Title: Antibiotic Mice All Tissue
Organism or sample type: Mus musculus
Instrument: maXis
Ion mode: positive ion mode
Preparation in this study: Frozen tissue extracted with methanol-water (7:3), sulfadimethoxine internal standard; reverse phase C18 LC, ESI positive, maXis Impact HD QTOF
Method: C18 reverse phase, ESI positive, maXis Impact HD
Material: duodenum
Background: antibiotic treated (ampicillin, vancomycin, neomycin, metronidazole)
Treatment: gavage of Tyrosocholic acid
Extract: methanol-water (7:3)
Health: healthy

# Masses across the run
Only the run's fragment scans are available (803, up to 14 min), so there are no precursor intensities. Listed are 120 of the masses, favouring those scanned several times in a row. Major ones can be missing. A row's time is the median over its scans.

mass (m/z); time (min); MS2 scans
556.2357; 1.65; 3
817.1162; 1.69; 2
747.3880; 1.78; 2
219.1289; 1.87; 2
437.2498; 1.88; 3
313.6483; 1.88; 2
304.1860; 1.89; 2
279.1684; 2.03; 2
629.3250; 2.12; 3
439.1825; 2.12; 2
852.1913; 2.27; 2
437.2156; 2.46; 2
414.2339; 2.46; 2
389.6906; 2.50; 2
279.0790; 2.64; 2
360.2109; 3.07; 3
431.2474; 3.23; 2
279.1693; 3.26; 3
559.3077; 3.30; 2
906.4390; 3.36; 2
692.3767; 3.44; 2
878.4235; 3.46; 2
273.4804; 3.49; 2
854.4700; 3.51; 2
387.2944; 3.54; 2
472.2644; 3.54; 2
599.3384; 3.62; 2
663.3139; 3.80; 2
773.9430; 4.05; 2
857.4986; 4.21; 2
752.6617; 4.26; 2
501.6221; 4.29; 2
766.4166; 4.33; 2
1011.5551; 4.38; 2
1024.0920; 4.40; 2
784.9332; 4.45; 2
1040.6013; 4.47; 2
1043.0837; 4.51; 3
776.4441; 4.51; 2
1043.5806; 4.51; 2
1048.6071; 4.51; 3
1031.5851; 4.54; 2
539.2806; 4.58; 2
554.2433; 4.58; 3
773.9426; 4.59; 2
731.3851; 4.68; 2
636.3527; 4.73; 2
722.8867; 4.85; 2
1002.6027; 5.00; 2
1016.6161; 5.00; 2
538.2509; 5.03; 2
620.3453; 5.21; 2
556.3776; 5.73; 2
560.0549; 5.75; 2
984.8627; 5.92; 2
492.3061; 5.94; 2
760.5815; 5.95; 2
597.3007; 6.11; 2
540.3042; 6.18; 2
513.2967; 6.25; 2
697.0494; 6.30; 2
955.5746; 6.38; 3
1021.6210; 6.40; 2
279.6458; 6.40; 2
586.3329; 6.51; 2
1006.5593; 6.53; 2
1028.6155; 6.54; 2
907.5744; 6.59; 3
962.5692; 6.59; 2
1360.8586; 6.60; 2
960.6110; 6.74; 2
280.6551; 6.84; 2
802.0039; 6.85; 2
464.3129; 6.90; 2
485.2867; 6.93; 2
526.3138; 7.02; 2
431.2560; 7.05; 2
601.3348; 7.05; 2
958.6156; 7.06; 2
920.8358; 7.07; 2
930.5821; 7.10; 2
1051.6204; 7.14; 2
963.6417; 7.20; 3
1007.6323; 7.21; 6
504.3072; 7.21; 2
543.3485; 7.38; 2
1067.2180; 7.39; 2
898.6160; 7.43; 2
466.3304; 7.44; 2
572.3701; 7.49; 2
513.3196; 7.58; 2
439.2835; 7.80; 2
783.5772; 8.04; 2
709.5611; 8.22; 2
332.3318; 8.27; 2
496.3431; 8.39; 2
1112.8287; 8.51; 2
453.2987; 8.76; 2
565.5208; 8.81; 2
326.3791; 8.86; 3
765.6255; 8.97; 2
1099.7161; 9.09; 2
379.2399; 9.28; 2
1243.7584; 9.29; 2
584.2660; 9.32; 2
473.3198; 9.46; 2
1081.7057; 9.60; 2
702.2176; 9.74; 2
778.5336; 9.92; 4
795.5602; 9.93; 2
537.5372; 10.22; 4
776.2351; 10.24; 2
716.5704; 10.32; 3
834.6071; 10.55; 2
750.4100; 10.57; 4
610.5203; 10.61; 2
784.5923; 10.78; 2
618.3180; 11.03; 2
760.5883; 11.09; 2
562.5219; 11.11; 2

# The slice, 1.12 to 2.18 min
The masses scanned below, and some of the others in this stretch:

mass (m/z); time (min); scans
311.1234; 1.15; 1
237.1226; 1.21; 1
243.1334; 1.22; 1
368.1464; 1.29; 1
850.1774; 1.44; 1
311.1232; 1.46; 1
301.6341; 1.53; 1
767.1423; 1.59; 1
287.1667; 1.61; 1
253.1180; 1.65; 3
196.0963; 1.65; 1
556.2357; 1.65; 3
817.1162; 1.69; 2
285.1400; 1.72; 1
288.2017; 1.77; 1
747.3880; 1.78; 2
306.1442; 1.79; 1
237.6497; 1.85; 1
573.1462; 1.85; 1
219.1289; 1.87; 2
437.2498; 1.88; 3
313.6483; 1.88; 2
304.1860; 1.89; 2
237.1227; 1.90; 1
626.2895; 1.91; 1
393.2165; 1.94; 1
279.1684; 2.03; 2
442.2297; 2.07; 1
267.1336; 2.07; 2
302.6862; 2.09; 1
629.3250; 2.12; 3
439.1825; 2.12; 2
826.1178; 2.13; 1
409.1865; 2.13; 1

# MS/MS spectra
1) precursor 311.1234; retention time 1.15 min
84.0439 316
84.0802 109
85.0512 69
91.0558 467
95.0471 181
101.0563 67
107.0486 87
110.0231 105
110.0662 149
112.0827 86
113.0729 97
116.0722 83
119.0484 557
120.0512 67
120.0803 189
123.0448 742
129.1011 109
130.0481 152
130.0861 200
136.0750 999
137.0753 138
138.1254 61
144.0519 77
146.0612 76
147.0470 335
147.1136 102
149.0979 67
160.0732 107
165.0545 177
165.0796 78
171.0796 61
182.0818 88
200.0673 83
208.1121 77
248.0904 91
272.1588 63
Likely Glutamyltyrosine, NC(CCC(=O)NC(Cc1ccc(O)cc1)C(=O)O)C(=O)O (C14H18N2O6, [M+H]+). Confidence 0.89. Likely class: Carboxylic acids and derivatives.
Structure candidates for C14H18N2O6 [M+H]+, most likely first:
Glutamyltyrosine, NC(CCC(=O)NC(Cc1ccc(O)cc1)C(=O)O)C(=O)O: 0.89
something else: 0.11
Peak assignments:
m/z 248.0904 C13H14NO4+ (loss of CH5NO2)
m/z 182.0818 C9H12NO3+
m/z 171.0796 C12H11O+
m/z 165.0545 C9H9O3+
m/z 147.1136 C6H15N2O2+
m/z 146.0612 C9H8NO+
m/z 136.0750 C8H10NO+ tyrosine immonium
m/z 130.0861 C6H12NO2+
m/z 130.0481 C5H8NO3+
m/z 129.1011 C6H13N2O+
m/z 123.0448 C7H7O2+
m/z 120.0803 C8H10N+ phenylalanine immonium
m/z 119.0484 C8H7O+
m/z 116.0722 C5H10NO2+
m/z 110.0231 C5H4NO2+
m/z 107.0486 C7H7O+ hydroxybenzyl
m/z 95.0471 C6H7O+
m/z 91.0558 C7H7+ benzyl/tropylium
m/z 84.0802 C5H10N+
m/z 84.0439 C4H6NO+

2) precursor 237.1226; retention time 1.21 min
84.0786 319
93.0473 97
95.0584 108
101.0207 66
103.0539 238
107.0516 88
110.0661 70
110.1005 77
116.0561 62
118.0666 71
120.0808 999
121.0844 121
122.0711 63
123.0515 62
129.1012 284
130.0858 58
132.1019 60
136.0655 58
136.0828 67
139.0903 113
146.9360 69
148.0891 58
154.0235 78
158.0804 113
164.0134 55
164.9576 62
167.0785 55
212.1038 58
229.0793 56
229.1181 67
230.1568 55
Likely formula C12H16N2O3 ([M+H]+, ion C12H17N2O3+). Confidence 0.75.
Peak assignments:
m/z 158.0804 C7H12NO3+ (loss of C5H5N)
m/z 132.1019 C6H14NO2+
m/z 130.0858 C6H12NO2+
m/z 129.1012 C6H13N2O+
m/z 120.0808 C8H10N+
m/z 118.0666 C8H8N+
m/z 103.0539 C8H7+
m/z 95.0584 C5H7N2+

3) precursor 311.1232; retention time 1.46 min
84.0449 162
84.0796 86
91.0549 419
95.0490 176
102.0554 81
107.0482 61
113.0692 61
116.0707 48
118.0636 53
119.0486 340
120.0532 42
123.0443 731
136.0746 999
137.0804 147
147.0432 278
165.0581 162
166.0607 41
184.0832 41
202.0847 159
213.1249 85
Likely Glutamyltyrosine, NC(CCC(=O)NC(Cc1ccc(O)cc1)C(=O)O)C(=O)O (C14H18N2O6, [M+H]+). Confidence 0.89. Likely class: Carboxylic acids and derivatives.
Structure candidates for C14H18N2O6 [M+H]+, most likely first:
Glutamyltyrosine, NC(CCC(=O)NC(Cc1ccc(O)cc1)C(=O)O)C(=O)O: 0.89
something else: 0.11
Peak assignments:
m/z 213.1249 C10H17N2O3+ (loss of C4H2O3)
m/z 202.0847 C12H12NO2+
m/z 147.0432 C9H7O2+
m/z 136.0746 C8H10NO+ tyrosine immonium
m/z 123.0443 C7H7O2+
m/z 119.0486 C8H7O+
m/z 118.0636 C8H8N+
m/z 116.0707 C5H10NO2+
m/z 113.0692 C5H9N2O+
m/z 107.0482 C7H7O+ hydroxybenzyl
m/z 102.0554 C4H8NO2+
m/z 95.0490 C6H7O+
m/z 91.0549 C7H7+ benzyl/tropylium
m/z 84.0796 C5H10N+
m/z 84.0449 C4H6NO+

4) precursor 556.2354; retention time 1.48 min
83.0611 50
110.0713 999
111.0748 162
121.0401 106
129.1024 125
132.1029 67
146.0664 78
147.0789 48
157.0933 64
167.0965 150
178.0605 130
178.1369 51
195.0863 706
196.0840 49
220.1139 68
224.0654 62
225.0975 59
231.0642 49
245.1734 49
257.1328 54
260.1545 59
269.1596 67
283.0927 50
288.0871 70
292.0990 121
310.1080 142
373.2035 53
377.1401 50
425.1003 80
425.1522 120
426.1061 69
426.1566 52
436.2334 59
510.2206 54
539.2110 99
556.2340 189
Likely formula C22H33N7O10 ([M+H]+, ion C22H34N7O10+). Confidence 0.93. Likely class: Polypeptides. A better scan would help confirm this.
Structure candidates for C22H33N7O10 [M+H]+, most likely first:
CC(C)CC(NC(=O)C(CC(=O)O)NC(=O)C(CC(=O)O)NC(=O)CNC(=O)C(N)Cc1cnc[nH]1)C(=O)O (in silico): 0.07
CCC(C)C(NC(=O)C(CC(=O)O)NC(=O)C(CC(=O)O)NC(=O)CNC(=O)C(N)Cc1cnc[nH]1)C(=O)O (in silico): 0.05
something else: 0.88
Peak assignments:
m/z 556.2340 C22H34N7O10+ (precursor)
m/z 539.2110 C22H31N6O10+ (loss of NH3)
m/z 425.1003 C15H17N6O9+
m/z 310.1080 C7H16N7O7+
m/z 178.0605 C8H8N3O2+
m/z 132.1029 C6H14NO2+
m/z 129.1024 C6H13N2O+
m/z 121.0401 C6H5N2O+
m/z 110.0713 C5H8N3+
m/z 83.0611 C4H7N2+

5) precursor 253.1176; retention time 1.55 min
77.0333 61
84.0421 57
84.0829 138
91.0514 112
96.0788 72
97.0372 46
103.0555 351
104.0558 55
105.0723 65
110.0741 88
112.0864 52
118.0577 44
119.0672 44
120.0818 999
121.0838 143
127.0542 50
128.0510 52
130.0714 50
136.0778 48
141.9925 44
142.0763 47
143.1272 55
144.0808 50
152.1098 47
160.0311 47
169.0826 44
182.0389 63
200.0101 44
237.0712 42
Likely formula C12H16N2O4 ([M+H]+, ion C12H17N2O4+). Confidence 0.85. Likely class: Carboxylic acids and derivatives. A better scan would help confirm this.
Structure candidates for C12H16N2O4 [M+H]+, most likely first:
H-Phe-Ser-OH, NC(Cc1ccccc1)C(=O)NC(CO)C(=O)O: 0.25
Ser-phe, NC(CO)C(=O)NC(Cc1ccccc1)C(=O)O: 0.03
something else: 0.72
Peak assignments:
m/z 144.0808 C10H10N+
m/z 128.0510 C9H6N+
m/z 127.0542 C10H7+
m/z 120.0818 C8H10N+
m/z 103.0555 C8H7+
m/z 96.0788 C6H10N+
m/z 91.0514 C2H7N2O2+

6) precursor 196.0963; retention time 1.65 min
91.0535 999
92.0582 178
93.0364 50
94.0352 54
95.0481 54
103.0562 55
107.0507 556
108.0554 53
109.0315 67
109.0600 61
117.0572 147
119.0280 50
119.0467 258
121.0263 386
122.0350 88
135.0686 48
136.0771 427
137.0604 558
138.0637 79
Tentatively Tyrosine methyl ester, COC(=O)C(N)Cc1ccc(O)cc1 (C10H13NO3, [M+H]+). Confidence 0.51. Likely class: Carboxylic acids and derivatives.
Structure candidates for C10H13NO3 [M+H]+, most likely first:
Tyrosine methyl ester, COC(=O)C(N)Cc1ccc(O)cc1: 0.51
something else: 0.49
Peak assignments:
m/z 137.0604 C8H9O2+ (loss of C2H5NO)
m/z 136.0771 C8H10NO+ (loss of C2H4O2)
m/z 121.0263 C7H5O2+ (loss of C3H9NO)
m/z 107.0507 C7H7O+ (loss of C3H7NO2)
m/z 95.0481 C6H7O+
m/z 91.0535 C7H7+

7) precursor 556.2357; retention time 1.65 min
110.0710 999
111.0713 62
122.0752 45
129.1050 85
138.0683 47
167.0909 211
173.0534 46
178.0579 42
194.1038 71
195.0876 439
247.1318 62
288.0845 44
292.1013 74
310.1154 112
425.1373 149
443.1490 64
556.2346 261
Likely formula C22H33N7O10 ([M+H]+, ion C22H34N7O10+). Confidence 0.90. Likely class: Polypeptides.
Structure candidates for C22H33N7O10 [M+H]+, most likely first:
CC(C)CC(NC(=O)C(CC(=O)O)NC(=O)C(CC(=O)O)NC(=O)CNC(=O)C(N)Cc1cnc[nH]1)C(=O)O (in silico): 0.08
CCC(C)C(NC(=O)C(CC(=O)O)NC(=O)C(CC(=O)O)NC(=O)CNC(=O)C(N)Cc1cnc[nH]1)C(=O)O (in silico): 0.06
something else: 0.86
Peak assignments:
m/z 556.2346 C22H34N7O10+ (precursor)
m/z 443.1490 C16H23N6O9+
m/z 425.1373 C16H21N6O8+
m/z 110.0710 C5H8N3+

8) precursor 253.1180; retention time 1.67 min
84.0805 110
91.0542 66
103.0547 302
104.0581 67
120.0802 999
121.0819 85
Likely H-Phe-Ser-OH, NC(Cc1ccccc1)C(=O)NC(CO)C(=O)O or a close isomer (C12H16N2O4, [M+H]+). Confidence 0.72. Likely class: Carboxylic acids and derivatives.
Peak assignments:
m/z 120.0802 C8H10N+
m/z 103.0547 C8H7+
m/z 91.0542 C7H7+
m/z 84.0805 C5H10N+

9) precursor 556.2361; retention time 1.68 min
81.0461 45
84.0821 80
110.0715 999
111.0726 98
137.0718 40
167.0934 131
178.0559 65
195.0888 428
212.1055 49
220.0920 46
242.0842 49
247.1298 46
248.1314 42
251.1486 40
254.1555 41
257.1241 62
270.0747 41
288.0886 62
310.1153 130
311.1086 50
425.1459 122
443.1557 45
Likely formula C22H33N7O10 ([M+H]+, ion C22H34N7O10+). Confidence 0.93. Likely class: Polypeptides. A better scan would help confirm this.
Structure candidates for C22H33N7O10 [M+H]+, most likely first:
CC(C)CC(NC(=O)C(CC(=O)O)NC(=O)C(CC(=O)O)NC(=O)CNC(=O)C(N)Cc1cnc[nH]1)C(=O)O (in silico): 0.07
CCC(C)C(NC(=O)C(CC(=O)O)NC(=O)C(CC(=O)O)NC(=O)CNC(=O)C(N)Cc1cnc[nH]1)C(=O)O (in silico): 0.05
something else: 0.88
Peak assignments:
m/z 212.1055 C14H14NO+
m/z 167.0934 C7H11N4O+
m/z 137.0718 C7H9N2O+
m/z 110.0715 C5H8N3+
m/z 84.0821 C5H10N+
m/z 81.0461 C4H5N2+

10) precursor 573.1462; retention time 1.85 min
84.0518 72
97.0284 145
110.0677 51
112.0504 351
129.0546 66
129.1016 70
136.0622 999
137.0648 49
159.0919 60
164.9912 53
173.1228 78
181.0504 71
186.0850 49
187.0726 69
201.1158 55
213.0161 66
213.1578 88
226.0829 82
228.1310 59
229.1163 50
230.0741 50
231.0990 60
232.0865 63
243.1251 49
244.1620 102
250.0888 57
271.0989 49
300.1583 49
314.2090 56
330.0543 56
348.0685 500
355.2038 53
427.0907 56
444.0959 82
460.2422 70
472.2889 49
Likely formula C19H25N8O11P ([M+H]+, ion C19H26N8O11P+). Confidence 0.96.
Structure candidates for C19H25N8O11P [M+H]+, most likely first:
CpA, Nc1ccn(C2OC(CO)C(OP(=O)(O)OCC3OC(n4cnc5c(N)ncnc54)C(O)C3O)C2O)c(=O)n1: 0.20
Nc1ccn(C2OC(CO)C(O)C2OP(=O)(O)OCC2OC(n3cnc4c(N)ncnc43)C(O)C2O)c(=O)n1: 0.16
Nc1ccn(C2OC(COP(=O)(O)OC3C(CO)OC(n4cnc5c(N)ncnc54)C3O)C(O)C2O)c(=O)n1: 0.15
Nc1ccn(C2OC(COP(=O)(O)OC3C(O)C(CO)OC3n3cnc4c(N)ncnc43)C(O)C2O)c(=O)n1: 0.10
something else: 0.39
Peak assignments:
m/z 314.2090 C16H24N7+
m/z 129.1016 C6H13N2O+
m/z 129.0546 C6H9O3+
m/z 97.0284 C5H5O2+

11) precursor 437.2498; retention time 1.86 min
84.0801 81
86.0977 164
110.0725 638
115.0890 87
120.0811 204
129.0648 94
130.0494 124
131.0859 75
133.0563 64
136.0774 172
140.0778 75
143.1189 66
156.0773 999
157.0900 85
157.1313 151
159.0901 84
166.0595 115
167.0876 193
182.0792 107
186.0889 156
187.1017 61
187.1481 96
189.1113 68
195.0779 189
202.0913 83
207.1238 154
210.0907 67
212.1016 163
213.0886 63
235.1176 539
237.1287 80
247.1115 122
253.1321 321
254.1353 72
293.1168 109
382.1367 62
Tentative composition C20H33N6O5+. Confidence 0.56.
Peak assignments:
m/z 253.1321 C11H17N4O3+
m/z 235.1176 C11H15N4O2+
m/z 212.1016 C9H14N3O3+
m/z 210.0907 C14H12NO+
m/z 202.0913 C6H12N5O3+
m/z 187.1481 C14H19+
m/z 159.0901 C10H11N2+
m/z 156.0773 C6H10N3O2+
m/z 143.1189 C7H15N2O+
m/z 131.0859 C10H11+
m/z 130.0494 C5H8NO3+
m/z 129.0648 C5H9N2O2+
m/z 120.0811 C8H10N+
m/z 86.0977 C5H12N+
m/z 84.0801 C5H10N+

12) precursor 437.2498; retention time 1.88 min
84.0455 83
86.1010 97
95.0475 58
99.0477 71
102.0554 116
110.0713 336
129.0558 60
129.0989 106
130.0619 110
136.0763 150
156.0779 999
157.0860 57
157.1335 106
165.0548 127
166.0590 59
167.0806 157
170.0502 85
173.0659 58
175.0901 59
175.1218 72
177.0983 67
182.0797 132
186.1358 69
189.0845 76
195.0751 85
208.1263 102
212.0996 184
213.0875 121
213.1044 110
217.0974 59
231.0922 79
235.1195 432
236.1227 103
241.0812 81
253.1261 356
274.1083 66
Likely formula C20H32N6O5 ([M+H]+, ion C20H33N6O5+). Confidence 0.86. Likely class: Polypeptides. A better scan would help confirm this.
Structure candidates for C20H32N6O5 [M+H]+, most likely first:
CCC(C)C(NC(=O)C(C)N)C(=O)N1CCCC1C(=O)NC(Cc1cnc[nH]1)C(=O)O (in silico): 0.09
CC(C)CC(NC(=O)C(C)N)C(=O)N1CCCC1C(=O)NC(Cc1cnc[nH]1)C(=O)O (in silico): 0.06
something else: 0.85
Peak assignments:
m/z 274.1083 C15H16NO4+
m/z 241.0812 C10H13N2O5+
m/z 235.1195 C11H15N4O2+
m/z 231.0922 C16H11N2+
m/z 217.0974 C12H13N2O2+
m/z 213.1044 C13H13N2O+
m/z 195.0751 C9H11N2O3+
m/z 186.1358 C7H16N5O+
m/z 182.0797 C9H12NO3+
m/z 177.0983 C5H13N4O3+
m/z 175.1218 C11H15N2+
m/z 173.0659 C5H9N4O3+
m/z 167.0806 C8H11N2O2+
m/z 165.0548 C9H9O3+
m/z 157.1335 C8H17N2O+
m/z 157.0860 C8H13O3+
m/z 136.0763 C8H10NO+
m/z 130.0619 C4H8N3O2+
m/z 129.0558 C6H9O3+
m/z 110.0713 C5H8N3+
m/z 102.0554 C4H8NO2+
m/z 84.0455 C4H6NO+

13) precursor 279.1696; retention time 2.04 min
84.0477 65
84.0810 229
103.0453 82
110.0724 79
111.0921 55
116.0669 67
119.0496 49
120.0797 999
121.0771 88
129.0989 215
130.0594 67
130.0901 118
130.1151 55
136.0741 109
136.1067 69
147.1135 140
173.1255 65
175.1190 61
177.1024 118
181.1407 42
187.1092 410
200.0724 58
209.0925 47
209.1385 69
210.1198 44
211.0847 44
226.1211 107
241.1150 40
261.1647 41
Tentative composition C15H23N2O3+. Confidence 0.52.
Peak assignments:
m/z 226.1211 C15H16NO+ (loss of 2 H2O + NH3)
m/z 209.0925 C10H13N2O3+ (loss of C5H10)
m/z 187.1092 C8H15N2O3+ (loss of C7H8)
m/z 177.1024 C10H13N2O+
m/z 147.1135 C6H15N2O2+
m/z 136.0741 C8H10NO+
m/z 121.0771 C7H9N2+
m/z 120.0797 C8H10N+
m/z 119.0496 C8H7O+
m/z 111.0921 C6H11N2+
m/z 84.0810 C5H10N+

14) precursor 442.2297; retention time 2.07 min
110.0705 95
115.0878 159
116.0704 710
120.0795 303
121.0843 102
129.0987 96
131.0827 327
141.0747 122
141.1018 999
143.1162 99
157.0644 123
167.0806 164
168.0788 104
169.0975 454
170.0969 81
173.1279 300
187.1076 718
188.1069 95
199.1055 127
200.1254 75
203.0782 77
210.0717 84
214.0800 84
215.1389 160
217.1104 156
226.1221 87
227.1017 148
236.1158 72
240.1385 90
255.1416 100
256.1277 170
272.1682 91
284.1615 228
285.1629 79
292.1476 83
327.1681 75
Likely formula C19H31N5O7 ([M+H]+, ion C19H32N5O7+). Confidence 0.89. Likely class: Polypeptides.
Structure candidates for C19H31N5O7 [M+H]+, most likely first:
CC(N)C(=O)NC(CO)C(=O)N1CCCC1C(=O)NC(C)C(=O)N1CCCC1C(=O)O (in silico): 0.11
CC(NC(=O)C1CCCN1C(=O)C(C)NC(=O)C(N)CO)C(=O)N1CCCC1C(=O)O (in silico): 0.06
something else: 0.83
Peak assignments:
m/z 327.1681 C14H23N4O5+
m/z 292.1476 C11H22N3O6+
m/z 272.1682 C11H22N5O3+
m/z 255.1416 C10H23O7+
m/z 240.1385 C16H18NO+
m/z 227.1017 C10H15N2O4+
m/z 226.1221 C15H16NO+
m/z 215.1389 C10H19N2O3+
m/z 210.0717 C5H12N3O6+
m/z 203.0782 C6H11N4O4+
m/z 188.1069 C12H14NO+
m/z 187.1076 C8H15N2O3+
m/z 173.1279 C8H17N2O2+
m/z 170.0969 C12H12N+
m/z 169.0975 C8H13N2O2+
m/z 168.0788 C12H10N+
m/z 167.0806 C8H11N2O2+
m/z 157.0644 C11H9O+
m/z 141.1018 C7H13N2O+
m/z 131.0827 C5H11N2O2+
m/z 120.0795 C8H10N+
m/z 116.0704 C5H10NO2+
m/z 115.0878 C5H11N2O+
m/z 110.0705 C5H8N3+

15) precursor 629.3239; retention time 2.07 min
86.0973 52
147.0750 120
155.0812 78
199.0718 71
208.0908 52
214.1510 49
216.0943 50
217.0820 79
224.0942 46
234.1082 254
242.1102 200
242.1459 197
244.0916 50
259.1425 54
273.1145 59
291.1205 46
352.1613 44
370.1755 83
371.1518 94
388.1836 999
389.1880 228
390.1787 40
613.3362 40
Likely formula C26H44N8O10 ([M+H]+, ion C26H45N8O10+). A better scan would help confirm this. Confidence 0.72.
Peak assignments:
m/z 242.1459 C6H20N5O5+
m/z 242.1102 C5H16N5O6+
m/z 224.0942 C12H10N5+
m/z 155.0812 C7H11N2O2+
m/z 86.0973 C5H12N+

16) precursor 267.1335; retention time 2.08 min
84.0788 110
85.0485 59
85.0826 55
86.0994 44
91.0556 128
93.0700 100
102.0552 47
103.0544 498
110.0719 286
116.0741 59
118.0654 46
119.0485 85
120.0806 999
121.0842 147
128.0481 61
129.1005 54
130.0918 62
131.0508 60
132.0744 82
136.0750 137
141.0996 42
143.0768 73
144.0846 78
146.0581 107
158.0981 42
Likely formula C13H18N2O4 ([M+H]+, ion C13H19N2O4+). Confidence 0.80. Likely class: Carboxylic acids and derivatives.
Peak assignments:
m/z 146.0581 C9H8NO+
m/z 136.0750 C8H10NO+
m/z 131.0508 C9H7O+
m/z 129.1005 C6H13N2O+
m/z 128.0481 C9H6N+
m/z 120.0806 C8H10N+
m/z 119.0485 C8H7O+
m/z 118.0654 C8H8N+
m/z 103.0544 C8H7+
m/z 102.0552 C4H8NO2+
m/z 93.0700 C7H9+
m/z 91.0556 C7H7+
m/z 84.0788 C5H10N+

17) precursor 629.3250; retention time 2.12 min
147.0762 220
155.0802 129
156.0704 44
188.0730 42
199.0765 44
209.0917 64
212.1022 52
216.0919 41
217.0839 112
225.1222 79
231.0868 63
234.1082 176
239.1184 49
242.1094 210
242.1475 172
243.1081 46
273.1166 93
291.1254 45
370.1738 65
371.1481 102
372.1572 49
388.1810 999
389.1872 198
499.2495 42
Likely formula C26H44N8O10 ([M+H]+, ion C26H45N8O10+). Confidence 0.73.
Peak assignments:
m/z 242.1094 C5H16N5O6+
m/z 212.1022 C9H14N3O3+
m/z 209.0917 C10H13N2O3+
m/z 147.0762 C5H11N2O3+

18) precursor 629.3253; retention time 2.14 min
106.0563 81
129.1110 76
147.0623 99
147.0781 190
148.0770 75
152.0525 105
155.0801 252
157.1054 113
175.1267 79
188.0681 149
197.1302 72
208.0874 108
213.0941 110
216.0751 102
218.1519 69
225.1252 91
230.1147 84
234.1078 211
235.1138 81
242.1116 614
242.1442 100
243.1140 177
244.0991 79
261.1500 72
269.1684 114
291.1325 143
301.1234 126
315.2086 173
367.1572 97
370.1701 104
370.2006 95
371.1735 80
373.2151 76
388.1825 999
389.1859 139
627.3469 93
Likely formula C26H44N8O10 ([M+H]+, ion C26H45N8O10+). A better scan would help confirm this. Confidence 0.72.
Peak assignments:
m/z 261.1500 C16H21O3+
m/z 242.1442 C6H20N5O5+
m/z 216.0751 C11H10N3O2+
m/z 208.0874 C13H10N3+
m/z 148.0770 C9H10NO+

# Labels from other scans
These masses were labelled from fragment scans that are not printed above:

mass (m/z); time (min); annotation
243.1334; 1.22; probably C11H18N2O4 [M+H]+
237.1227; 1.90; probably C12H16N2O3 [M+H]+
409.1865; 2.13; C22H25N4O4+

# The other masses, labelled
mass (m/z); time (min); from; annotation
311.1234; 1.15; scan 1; likely Glutamyltyrosine, C14H18N2O6 [M+H]+
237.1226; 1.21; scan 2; probably C12H16N2O3 [M+H]+
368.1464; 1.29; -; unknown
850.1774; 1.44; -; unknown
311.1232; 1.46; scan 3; likely Glutamyltyrosine, C14H18N2O6 [M+H]+
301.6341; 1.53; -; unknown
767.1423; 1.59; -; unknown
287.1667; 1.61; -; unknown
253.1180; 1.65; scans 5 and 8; likely H-Phe-Ser-OH or an isomer, C12H16N2O4 [M+H]+
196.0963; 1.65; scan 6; tentatively Tyrosine methyl ester, C10H13NO3 [M+H]+
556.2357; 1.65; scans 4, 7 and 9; probably C22H33N7O10 [M+H]+
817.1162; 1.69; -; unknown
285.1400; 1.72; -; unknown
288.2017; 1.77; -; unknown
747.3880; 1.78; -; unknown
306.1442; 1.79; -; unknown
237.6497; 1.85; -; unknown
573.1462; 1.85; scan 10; probably C19H25N8O11P [M+H]+
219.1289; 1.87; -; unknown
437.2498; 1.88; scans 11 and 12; probably C20H32N6O5 [M+H]+
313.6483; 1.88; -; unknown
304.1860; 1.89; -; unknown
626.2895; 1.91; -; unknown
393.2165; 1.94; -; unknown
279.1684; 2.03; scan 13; tentatively C15H23N2O3+
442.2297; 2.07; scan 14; probably C19H31N5O7 [M+H]+
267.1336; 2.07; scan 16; probably C13H18N2O4 [M+H]+
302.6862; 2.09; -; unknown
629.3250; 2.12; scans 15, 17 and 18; probably C26H44N8O10 [M+H]+
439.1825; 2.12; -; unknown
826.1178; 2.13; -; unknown